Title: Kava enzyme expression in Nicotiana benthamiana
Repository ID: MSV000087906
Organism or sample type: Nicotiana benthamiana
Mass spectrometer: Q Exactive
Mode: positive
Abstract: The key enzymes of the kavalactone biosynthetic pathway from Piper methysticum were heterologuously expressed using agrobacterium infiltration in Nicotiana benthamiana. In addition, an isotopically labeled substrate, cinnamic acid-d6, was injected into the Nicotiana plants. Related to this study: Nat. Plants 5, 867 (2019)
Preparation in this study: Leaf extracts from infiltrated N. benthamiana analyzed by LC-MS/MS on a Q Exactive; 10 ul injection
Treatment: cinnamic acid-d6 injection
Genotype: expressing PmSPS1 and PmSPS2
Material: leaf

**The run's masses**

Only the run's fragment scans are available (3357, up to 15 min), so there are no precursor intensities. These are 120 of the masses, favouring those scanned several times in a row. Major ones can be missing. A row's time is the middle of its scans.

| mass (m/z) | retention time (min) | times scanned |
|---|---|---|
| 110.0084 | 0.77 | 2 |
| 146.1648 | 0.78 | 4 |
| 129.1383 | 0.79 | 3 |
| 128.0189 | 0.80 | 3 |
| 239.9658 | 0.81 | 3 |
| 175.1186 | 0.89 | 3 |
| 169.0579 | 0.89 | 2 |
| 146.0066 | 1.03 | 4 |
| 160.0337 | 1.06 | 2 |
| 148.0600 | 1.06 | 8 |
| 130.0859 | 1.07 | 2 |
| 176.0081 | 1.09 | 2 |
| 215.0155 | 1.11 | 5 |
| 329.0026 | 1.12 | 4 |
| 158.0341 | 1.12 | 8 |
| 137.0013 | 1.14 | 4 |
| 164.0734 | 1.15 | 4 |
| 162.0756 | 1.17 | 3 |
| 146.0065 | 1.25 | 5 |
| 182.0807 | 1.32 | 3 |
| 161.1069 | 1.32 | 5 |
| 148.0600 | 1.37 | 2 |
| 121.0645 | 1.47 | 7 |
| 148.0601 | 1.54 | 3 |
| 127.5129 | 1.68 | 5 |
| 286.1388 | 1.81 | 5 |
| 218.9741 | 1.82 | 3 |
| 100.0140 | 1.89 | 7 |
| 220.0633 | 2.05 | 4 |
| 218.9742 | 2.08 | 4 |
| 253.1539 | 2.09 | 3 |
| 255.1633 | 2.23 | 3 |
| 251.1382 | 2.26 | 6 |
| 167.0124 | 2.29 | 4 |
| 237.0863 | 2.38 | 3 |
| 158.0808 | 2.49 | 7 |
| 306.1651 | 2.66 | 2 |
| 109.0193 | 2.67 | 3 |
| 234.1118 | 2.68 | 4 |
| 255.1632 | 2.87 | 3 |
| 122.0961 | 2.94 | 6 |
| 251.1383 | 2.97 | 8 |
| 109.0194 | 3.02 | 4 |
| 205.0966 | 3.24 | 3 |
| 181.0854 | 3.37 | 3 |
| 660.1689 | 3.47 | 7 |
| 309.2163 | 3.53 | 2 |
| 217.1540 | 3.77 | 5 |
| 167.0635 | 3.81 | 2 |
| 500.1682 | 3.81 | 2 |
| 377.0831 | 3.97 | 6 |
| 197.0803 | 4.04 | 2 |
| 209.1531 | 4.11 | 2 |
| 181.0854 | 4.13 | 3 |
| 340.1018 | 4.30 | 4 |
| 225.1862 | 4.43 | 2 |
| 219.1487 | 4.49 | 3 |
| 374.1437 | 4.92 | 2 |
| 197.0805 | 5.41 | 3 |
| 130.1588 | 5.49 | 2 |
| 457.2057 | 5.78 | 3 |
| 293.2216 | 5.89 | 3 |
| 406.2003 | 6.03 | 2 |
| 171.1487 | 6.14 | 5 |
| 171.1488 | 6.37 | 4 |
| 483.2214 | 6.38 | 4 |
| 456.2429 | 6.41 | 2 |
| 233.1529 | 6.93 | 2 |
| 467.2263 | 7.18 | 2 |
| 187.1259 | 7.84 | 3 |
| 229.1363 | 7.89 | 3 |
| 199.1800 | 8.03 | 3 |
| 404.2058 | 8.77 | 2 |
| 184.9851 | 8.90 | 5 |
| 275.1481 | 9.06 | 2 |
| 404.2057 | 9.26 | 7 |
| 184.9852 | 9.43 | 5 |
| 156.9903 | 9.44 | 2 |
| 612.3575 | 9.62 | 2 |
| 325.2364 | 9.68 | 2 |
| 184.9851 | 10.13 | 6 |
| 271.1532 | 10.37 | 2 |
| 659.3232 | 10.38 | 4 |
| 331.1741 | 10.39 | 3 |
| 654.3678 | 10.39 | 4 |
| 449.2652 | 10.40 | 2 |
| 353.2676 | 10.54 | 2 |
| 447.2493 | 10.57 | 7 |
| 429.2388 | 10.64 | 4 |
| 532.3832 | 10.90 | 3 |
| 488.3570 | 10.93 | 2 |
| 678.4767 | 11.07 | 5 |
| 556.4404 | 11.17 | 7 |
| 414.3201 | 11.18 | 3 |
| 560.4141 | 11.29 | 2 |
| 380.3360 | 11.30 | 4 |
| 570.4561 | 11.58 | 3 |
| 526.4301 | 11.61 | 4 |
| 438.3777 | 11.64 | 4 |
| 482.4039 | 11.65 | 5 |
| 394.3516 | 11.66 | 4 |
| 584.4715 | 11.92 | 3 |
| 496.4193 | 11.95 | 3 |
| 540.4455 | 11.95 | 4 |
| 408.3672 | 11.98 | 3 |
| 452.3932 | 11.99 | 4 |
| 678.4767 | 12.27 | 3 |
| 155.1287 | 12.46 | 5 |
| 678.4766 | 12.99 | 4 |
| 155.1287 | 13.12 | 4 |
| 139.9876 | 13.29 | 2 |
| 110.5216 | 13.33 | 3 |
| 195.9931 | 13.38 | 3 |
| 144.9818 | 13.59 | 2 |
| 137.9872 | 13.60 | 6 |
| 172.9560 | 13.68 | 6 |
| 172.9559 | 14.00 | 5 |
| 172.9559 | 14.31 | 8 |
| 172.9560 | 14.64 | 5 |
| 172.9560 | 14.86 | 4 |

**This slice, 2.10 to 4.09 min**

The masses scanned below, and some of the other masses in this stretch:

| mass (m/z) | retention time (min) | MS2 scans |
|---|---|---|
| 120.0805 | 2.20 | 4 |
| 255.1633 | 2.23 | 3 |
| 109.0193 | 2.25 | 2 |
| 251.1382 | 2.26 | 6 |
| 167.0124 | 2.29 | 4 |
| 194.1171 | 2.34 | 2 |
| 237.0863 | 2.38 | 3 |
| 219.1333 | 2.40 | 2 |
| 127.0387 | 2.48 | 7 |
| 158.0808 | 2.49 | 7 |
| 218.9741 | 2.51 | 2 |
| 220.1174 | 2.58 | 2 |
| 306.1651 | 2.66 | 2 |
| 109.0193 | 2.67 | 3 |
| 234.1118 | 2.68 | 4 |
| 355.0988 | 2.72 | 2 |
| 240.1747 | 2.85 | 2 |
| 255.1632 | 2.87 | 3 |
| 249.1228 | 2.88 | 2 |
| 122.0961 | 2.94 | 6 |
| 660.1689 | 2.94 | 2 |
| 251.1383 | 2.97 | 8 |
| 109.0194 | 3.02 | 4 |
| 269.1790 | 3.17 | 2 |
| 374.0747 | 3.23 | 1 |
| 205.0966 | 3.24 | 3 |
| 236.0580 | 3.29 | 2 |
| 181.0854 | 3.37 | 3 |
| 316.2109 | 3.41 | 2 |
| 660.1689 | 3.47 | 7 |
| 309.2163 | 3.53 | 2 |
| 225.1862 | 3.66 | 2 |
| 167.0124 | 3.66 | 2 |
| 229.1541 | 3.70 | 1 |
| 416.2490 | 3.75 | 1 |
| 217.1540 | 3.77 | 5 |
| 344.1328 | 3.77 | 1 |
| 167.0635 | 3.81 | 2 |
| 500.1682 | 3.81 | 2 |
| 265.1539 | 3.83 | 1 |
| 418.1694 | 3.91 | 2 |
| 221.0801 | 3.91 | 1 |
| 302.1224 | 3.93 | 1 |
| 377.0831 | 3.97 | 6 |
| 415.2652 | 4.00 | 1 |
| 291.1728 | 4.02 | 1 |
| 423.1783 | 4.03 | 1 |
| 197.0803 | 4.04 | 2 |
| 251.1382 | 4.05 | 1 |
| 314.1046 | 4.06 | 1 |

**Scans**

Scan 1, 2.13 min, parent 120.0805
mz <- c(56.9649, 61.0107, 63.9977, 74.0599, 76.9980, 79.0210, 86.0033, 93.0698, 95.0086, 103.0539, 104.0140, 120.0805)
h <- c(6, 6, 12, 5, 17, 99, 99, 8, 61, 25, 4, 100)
Ion formula C8H10N+; adduct and structure open. Possibly formed in the source. Some main peaks are unassigned, so the spectrum may be mixed.

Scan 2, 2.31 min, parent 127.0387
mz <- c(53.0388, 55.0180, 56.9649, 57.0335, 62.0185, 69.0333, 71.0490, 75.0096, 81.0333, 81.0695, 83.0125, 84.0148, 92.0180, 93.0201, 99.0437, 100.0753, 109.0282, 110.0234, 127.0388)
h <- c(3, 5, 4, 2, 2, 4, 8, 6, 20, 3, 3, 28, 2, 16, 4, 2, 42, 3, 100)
Ion formula C6H7O3+; adduct and structure open.
Annotated peaks:
- 127.0388 C6H7O3+ (precursor)
- 109.0282 C6H5O2+ loss of H2O
- 99.0437 C5H7O2+ loss of CO
- 83.0125 C4H3O2+ loss of C2H4O
- 81.0333 C5H5O+ loss of CH2O2
- 71.0490 C4H7O+ loss of C2O2
- 69.0333 C4H5O+ loss of C2H2O2
- 55.0180 C3H3O+ loss of C3H4O2
- 53.0388 C4H5+ loss of C2H2O3

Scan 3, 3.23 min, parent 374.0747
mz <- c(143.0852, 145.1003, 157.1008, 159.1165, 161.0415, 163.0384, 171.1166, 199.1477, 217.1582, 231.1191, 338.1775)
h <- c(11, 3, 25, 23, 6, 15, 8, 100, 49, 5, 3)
Fragments with one fitting formula: 171.1166 C13H15+, 159.1165 C12H15+, 157.1008 C12H13+, 143.0852 C11H11+. Formula: undetermined. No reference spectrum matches.

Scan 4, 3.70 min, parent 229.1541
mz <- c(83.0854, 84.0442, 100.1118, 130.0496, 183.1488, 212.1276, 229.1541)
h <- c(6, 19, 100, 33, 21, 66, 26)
Ion C11H21N2O3+, likely [M+H]+ of C11H20N2O3; structure open. Class: Carboxylic acids and derivatives.
Annotated peaks:
- 229.1541 C11H21N2O3+ (precursor)
- 212.1276 C11H18NO3+ loss of NH3
- 183.1488 C10H19N2O+ loss of CH2O2
- 130.0496 C5H8NO3+ loss of C6H13N
- 100.1118 C6H14N+
- 84.0442 C4H6NO+
- 83.0854 C6H11+
Candidates for C11H20N2O3 [M+H]+, with the chance of each:
- 2-amino-5-(cyclohexylamino)-5-oxopentanoic acid, NC(CCC(=O)NC1CCCCC1)C(=O)O, p=0.49
- other, p=0.51

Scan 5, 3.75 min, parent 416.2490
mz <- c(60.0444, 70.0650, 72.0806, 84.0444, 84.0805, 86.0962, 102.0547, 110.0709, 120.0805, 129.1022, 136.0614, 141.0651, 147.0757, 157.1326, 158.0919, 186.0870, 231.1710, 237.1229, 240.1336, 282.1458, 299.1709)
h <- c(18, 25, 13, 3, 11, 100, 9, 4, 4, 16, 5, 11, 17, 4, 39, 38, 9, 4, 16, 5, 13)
Ion C18H34N5O6+, likely [M+H]+ of C18H33N5O6; structure open.
Annotated peaks:
- 299.1709 C13H23N4O4+
- 240.1336 C11H18N3O3+
- 186.0870 C7H12N3O3+
- 158.0919 C6H12N3O2+
- 147.0757 C5H11N2O3+
- 141.0651 C6H9N2O2+
- 136.0614 C5H6N5+
- 129.1022 C6H13N2O+
- 110.0709 C5H8N3+
- 102.0547 C4H8NO2+
- 86.0962 C5H12N+
- 84.0805 C5H10N+
- 72.0806 C4H10N+
- 70.0650 C4H8N+
- 60.0444 C2H6NO+
Candidates for C18H33N5O6 [M+H]+, with the chance of each:
- CCC(C)C(NC(=O)C(C)NC(=O)C(N)CC(N)=O)C(=O)NC(C(=O)O)C(C)C (in silico), p=0.14
- CC(C)CC(NC(=O)C(C)NC(=O)C(N)CC(N)=O)C(=O)NC(C(=O)O)C(C)C (in silico), p=0.04
- other, p=0.82

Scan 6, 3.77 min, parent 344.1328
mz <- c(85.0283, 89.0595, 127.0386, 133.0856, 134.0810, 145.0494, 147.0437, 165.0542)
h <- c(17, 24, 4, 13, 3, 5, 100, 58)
Ion C15H22NO8+, likely [M+NH4]+ of C15H18O8; structure open. Class: Organooxygen compounds.
Annotated peaks:
- 165.0542 C9H9O3+
- 147.0437 C9H7O2+
- 145.0494 C6H9O4+
- 133.0856 C6H13O3+
- 89.0595 C4H9O2+
- 85.0283 C4H5O2+

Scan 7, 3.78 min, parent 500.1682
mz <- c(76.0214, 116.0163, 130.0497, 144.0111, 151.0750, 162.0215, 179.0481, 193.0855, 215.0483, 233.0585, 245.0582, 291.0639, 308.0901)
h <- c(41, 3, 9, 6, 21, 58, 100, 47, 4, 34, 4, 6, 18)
Ion C21H30N3O9S+, likely [M+H]+ of C21H29N3O9S; structure open. Class: Carboxylic acids and derivatives.
Annotated peaks:
- 308.0901 C10H18N3O6S+
- 245.0582 C9H13N2O4S+
- 193.0855 C11H13O3+
- 162.0215 C5H8NO3S+
- 151.0750 C9H11O2+
- 144.0111 C5H6NO2S+
- 130.0497 C5H8NO3+
- 76.0214 C2H6NS+

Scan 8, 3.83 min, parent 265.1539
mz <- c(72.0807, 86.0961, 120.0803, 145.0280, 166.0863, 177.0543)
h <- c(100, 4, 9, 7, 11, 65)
[M+H]+ of C14H20N2O3: Feruloylputrescine, COc1cc(C=CC(=O)NCCCCN)ccc1O. Class: Cinnamic acids and derivatives.
Annotated peaks:
- 177.0543 C10H9O3+ feruloyl acylium
- 166.0863 C9H12NO2+ loss of C5H9NO
- 145.0280 C9H5O2+
- 120.0803 C8H10N+
- 72.0807 C4H10N+ from *CCCCN
Candidates for C14H20N2O3 [M+H]+, with the chance of each:
- Feruloylputrescine, COc1cc(C=CC(=O)NCCCCN)ccc1O, p=0.93
- other, p=0.07

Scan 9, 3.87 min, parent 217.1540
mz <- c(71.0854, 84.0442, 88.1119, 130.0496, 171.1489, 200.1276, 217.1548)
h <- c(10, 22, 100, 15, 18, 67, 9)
Ion C10H21N2O3+, likely [M+H]+ of C10H20N2O3; structure open. Class: Carboxylic acids and derivatives.
Annotated peaks:
- 217.1548 C10H21N2O3+ (precursor)
- 200.1276 C10H18NO3+ loss of NH3
- 171.1489 C9H19N2O+ loss of CH2O2
- 130.0496 C5H8NO3+ loss of C5H13N
- 88.1119 C5H14N+
- 84.0442 C4H6NO+
- 71.0854 C5H11+
Candidates for C10H20N2O3 [M+H]+, with the chance of each:
- 2-amino-5-oxo-5-(pentylamino)pentanoic acid, CCCCCNC(=O)CCC(N)C(=O)O, p=0.17
- CC(C)CCNC(=O)CCC(N)C(=O)O (in silico), p=0.08
- 2-amino-5-(2-methylbutylamino)-5-oxopentanoic acid, CCC(C)CNC(=O)CCC(N)C(=O)O (in silico), p=0.05
- other, p=0.70

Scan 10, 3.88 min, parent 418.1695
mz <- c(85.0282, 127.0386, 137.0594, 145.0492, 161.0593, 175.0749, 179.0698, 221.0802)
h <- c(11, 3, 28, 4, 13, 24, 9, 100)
Ion C18H28NO10+, likely [M+NH4]+ of C18H24O10; structure open.
Annotated peaks:
- 221.0802 C12H13O4+
- 179.0698 C10H11O3+
- 175.0749 C11H11O2+
- 161.0593 C10H9O2+
- 145.0492 C6H9O4+
- 137.0594 C8H9O2+
- 85.0282 C4H5O2+

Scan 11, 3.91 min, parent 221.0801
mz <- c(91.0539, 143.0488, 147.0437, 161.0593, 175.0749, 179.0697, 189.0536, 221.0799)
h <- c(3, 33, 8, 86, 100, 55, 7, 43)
Ion formula C12H13O4+; adduct and structure open.
Annotated peaks:
- 221.0799 C12H13O4+ (precursor)
- 189.0536 C11H9O3+ loss of CH4O
- 179.0697 C10H11O3+ loss of C2H2O
- 175.0749 C11H11O2+ loss of CH2O2
- 161.0593 C10H9O2+ loss of C2H4O2
- 147.0437 C9H7O2+ loss of C3H6O2
- 143.0488 C10H7O+ loss of C2H6O3

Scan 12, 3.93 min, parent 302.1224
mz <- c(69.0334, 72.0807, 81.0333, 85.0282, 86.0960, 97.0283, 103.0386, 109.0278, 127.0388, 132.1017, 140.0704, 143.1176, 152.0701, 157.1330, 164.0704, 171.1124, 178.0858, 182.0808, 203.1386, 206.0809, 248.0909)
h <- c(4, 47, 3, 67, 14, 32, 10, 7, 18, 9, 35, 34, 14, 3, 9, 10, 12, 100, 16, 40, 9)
Ion C13H20NO7+, likely [M+H]+ of C13H19NO7; structure open.
Annotated peaks:
- 248.0909 C13H14NO4+ loss of 3 H2O
- 206.0809 C11H12NO3+
- 182.0808 C9H12NO3+
- 178.0858 C10H12NO2+
- 164.0704 C9H10NO2+
- 152.0701 C8H10NO2+
- 140.0704 C7H10NO2+
- 132.1017 C6H14NO2+
- 127.0388 C6H7O3+
- 109.0278 C6H5O2+
- 103.0386 C4H7O3+
- 97.0283 C5H5O2+
- 86.0960 C5H12N+
- 85.0282 C4H5O2+
- 72.0807 C4H10N+
- 69.0334 C4H5O+
Candidates for C13H19NO7 [M+H]+, with the chance of each:
- CCC1=C(C)C(=O)N(C2OC(CO)C(O)C(O)C2O)C1=O, p=0.26
- other, p=0.74

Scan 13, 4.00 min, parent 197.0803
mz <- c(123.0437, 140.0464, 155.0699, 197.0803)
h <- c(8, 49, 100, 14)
Ion formula C10H13O4+; adduct and structure open. Class: Organooxygen compounds.
Annotated peaks:
- 197.0803 C10H13O4+ (precursor)
- 155.0699 C8H11O3+ loss of C2H2O
- 140.0464 C7H8O3+•
- 123.0437 C7H7O2+ loss of C3H6O2

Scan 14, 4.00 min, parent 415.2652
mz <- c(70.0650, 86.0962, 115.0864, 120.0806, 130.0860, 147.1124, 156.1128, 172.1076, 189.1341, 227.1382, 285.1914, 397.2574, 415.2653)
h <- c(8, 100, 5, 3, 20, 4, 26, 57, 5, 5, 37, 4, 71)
Ion C18H35N6O5+, likely [M+H]+ of C18H34N6O5; structure open. Class: Polypeptides.
Annotated peaks:
- 415.2653 C18H35N6O5+ (precursor)
- 285.1914 C13H25N4O3+
- 227.1382 C11H19N2O3+
- 189.1341 C7H17N4O2+
- 172.1076 C7H14N3O2+
- 156.1128 C7H14N3O+
- 147.1124 C6H15N2O2+
- 130.0860 C6H12NO2+
- 115.0864 C5H11N2O+
- 86.0962 C5H12N+
- 70.0650 C4H8N+

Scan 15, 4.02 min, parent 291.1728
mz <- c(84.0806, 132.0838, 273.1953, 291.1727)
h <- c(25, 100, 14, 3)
Ion C13H27N2O3S+, likely [M+H]+ of C13H26N2O3S; structure open. Class: Carboxylic acids and derivatives.
Annotated peaks:
- 291.1727 C13H27N2O3S+ (precursor)
- 132.0838 C6H14NS+
- 84.0806 C5H10N+

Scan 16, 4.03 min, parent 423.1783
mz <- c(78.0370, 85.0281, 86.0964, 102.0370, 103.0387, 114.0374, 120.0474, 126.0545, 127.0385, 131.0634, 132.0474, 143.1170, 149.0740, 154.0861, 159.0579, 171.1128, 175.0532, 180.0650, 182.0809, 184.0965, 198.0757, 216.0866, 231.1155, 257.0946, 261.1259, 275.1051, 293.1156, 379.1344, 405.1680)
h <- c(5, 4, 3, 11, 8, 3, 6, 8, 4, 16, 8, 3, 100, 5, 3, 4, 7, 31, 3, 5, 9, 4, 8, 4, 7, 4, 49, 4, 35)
Ion C17H31N2O8S+, likely [M+H]+ of C17H30N2O8S; structure open.
Annotated peaks:
- 405.1680 C17H29N2O7S+ loss of H2O
- 293.1156 C11H21N2O5S+
- 275.1051 C11H19N2O4S+
- 261.1259 C11H21N2O3S+
- 231.1155 C10H19N2O2S+
- 216.0866 C9H14NO5+
- 198.0757 C9H12NO4+
- 184.0965 C9H14NO3+
- 180.0650 C9H10NO3+
- 154.0861 C8H12NO2+
- 149.0740 C5H13N2OS+
- 132.0474 C5H10NOS+
- 131.0634 C5H11N2S+
- 126.0545 C6H8NO2+
- 120.0474 C4H10NOS+
- 103.0387 C4H7O3+
- 102.0370 C4H8NS+
- 78.0370 C2H8NS+
Candidates for C17H30N2O8S [M+H]+, with the chance of each:
- CC(C)(CO)C(O)C(=O)NCCC(=O)NCCSC(=O)CC(O)CCC(=O)O, p=0.11
- CC(O)(CC(=O)O)CC(=O)SCCNC(=O)CCNC(=O)C(O)C(C)(C)CO (in silico), p=0.05
- other, p=0.84

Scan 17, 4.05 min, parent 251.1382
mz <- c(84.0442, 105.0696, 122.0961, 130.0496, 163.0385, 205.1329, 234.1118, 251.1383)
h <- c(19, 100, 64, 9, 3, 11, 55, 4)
Ion C13H19N2O3+, likely [M+H]+ of C13H18N2O3; structure open. Class: Carboxylic acids and derivatives.
Annotated peaks:
- 251.1383 C13H19N2O3+ (precursor)
- 234.1118 C13H16NO3+ loss of NH3
- 205.1329 C12H17N2O+ loss of CH2O2
- 130.0496 C5H8NO3+
- 122.0961 C8H12N+
- 105.0696 C8H9+
- 84.0442 C4H6NO+
Candidates for C13H18N2O3 [M+H]+, with the chance of each:
- 2-amino-5-oxo-5-(2-phenylethylamino)pentanoic acid, NC(CCC(=O)NCCc1ccccc1)C(=O)O (in silico), p=0.23
- other, p=0.77

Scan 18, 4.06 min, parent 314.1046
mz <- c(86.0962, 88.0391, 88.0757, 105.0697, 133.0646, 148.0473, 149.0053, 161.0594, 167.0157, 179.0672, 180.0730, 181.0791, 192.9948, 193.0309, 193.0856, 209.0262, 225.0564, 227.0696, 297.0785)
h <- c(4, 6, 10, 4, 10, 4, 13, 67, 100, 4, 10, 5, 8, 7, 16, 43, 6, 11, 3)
Ion formula C14H20NO5S+; adduct and structure open.
Annotated peaks:
- 227.0696 C14H11O3+
- 209.0262 C10H9O3S+
- 193.0856 C11H13O3+
- 193.0309 C10H9O2S+
- 167.0157 C8H7O2S+
- 161.0594 C10H9O2+
- 149.0053 C8H5OS+
- 133.0646 C9H9O+
- 88.0757 C4H10NO+
- 88.0391 C3H6NO2+

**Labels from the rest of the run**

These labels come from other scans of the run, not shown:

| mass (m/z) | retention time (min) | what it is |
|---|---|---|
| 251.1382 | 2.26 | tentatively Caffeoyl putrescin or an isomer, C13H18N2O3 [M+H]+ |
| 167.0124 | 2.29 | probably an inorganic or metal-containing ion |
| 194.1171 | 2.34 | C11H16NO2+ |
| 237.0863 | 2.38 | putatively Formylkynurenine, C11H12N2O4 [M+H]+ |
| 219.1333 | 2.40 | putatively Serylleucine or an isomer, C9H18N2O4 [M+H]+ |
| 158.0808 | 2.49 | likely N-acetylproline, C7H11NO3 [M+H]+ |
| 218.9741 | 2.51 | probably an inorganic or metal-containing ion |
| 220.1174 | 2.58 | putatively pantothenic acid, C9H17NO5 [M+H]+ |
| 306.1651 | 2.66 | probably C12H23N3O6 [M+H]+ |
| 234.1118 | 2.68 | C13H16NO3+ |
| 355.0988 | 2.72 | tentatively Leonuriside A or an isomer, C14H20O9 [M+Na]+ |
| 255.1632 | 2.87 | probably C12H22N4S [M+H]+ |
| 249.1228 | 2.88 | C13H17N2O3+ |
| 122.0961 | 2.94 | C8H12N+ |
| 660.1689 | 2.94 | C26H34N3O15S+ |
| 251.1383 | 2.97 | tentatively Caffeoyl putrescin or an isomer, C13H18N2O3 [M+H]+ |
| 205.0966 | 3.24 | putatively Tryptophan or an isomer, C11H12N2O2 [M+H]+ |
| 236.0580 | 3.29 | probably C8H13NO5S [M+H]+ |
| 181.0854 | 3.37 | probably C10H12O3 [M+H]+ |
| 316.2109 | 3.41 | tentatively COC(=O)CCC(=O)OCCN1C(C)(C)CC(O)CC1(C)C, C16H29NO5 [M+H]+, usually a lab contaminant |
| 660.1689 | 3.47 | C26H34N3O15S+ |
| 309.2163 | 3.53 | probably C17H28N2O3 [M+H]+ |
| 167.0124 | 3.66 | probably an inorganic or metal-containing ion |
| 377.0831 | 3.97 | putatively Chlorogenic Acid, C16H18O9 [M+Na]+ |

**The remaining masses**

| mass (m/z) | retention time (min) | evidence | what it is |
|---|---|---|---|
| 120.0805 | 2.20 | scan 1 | probably C8H10N+ (the spectrum may be mixed) |
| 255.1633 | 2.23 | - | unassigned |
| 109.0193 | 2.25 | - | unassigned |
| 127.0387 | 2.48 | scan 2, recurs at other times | C6H7O3+ (perhaps background, or a peak's tail) |
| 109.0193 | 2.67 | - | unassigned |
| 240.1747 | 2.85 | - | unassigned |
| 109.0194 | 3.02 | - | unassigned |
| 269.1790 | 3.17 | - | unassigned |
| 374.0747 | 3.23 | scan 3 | unassigned |
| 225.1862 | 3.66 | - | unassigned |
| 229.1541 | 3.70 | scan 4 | probably C11H20N2O3 [M+H]+ |
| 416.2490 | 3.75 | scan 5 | probably C18H33N5O6 [M+H]+ |
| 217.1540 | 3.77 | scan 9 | probably C10H20N2O3 [M+H]+ |
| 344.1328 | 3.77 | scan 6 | probably C15H18O8 [M+NH4]+ |
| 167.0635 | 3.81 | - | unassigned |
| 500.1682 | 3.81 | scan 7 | probably C21H29N3O9S [M+H]+ |
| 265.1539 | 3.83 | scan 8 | Feruloylputrescine, C14H20N2O3 [M+H]+ |
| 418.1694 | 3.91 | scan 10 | probably C18H24O10 [M+NH4]+ |
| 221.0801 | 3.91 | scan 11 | C12H13O4+ |
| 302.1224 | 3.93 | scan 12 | probably C13H19NO7 [M+H]+ |
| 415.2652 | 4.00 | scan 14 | probably C18H34N6O5 [M+H]+ |
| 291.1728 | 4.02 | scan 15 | probably C13H26N2O3S [M+H]+ |
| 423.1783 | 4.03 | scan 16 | probably C17H30N2O8S [M+H]+ |
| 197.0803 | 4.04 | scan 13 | C10H13O4+ |
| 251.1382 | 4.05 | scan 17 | probably C13H18N2O3 [M+H]+ |
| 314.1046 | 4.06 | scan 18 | C14H20NO5S+ |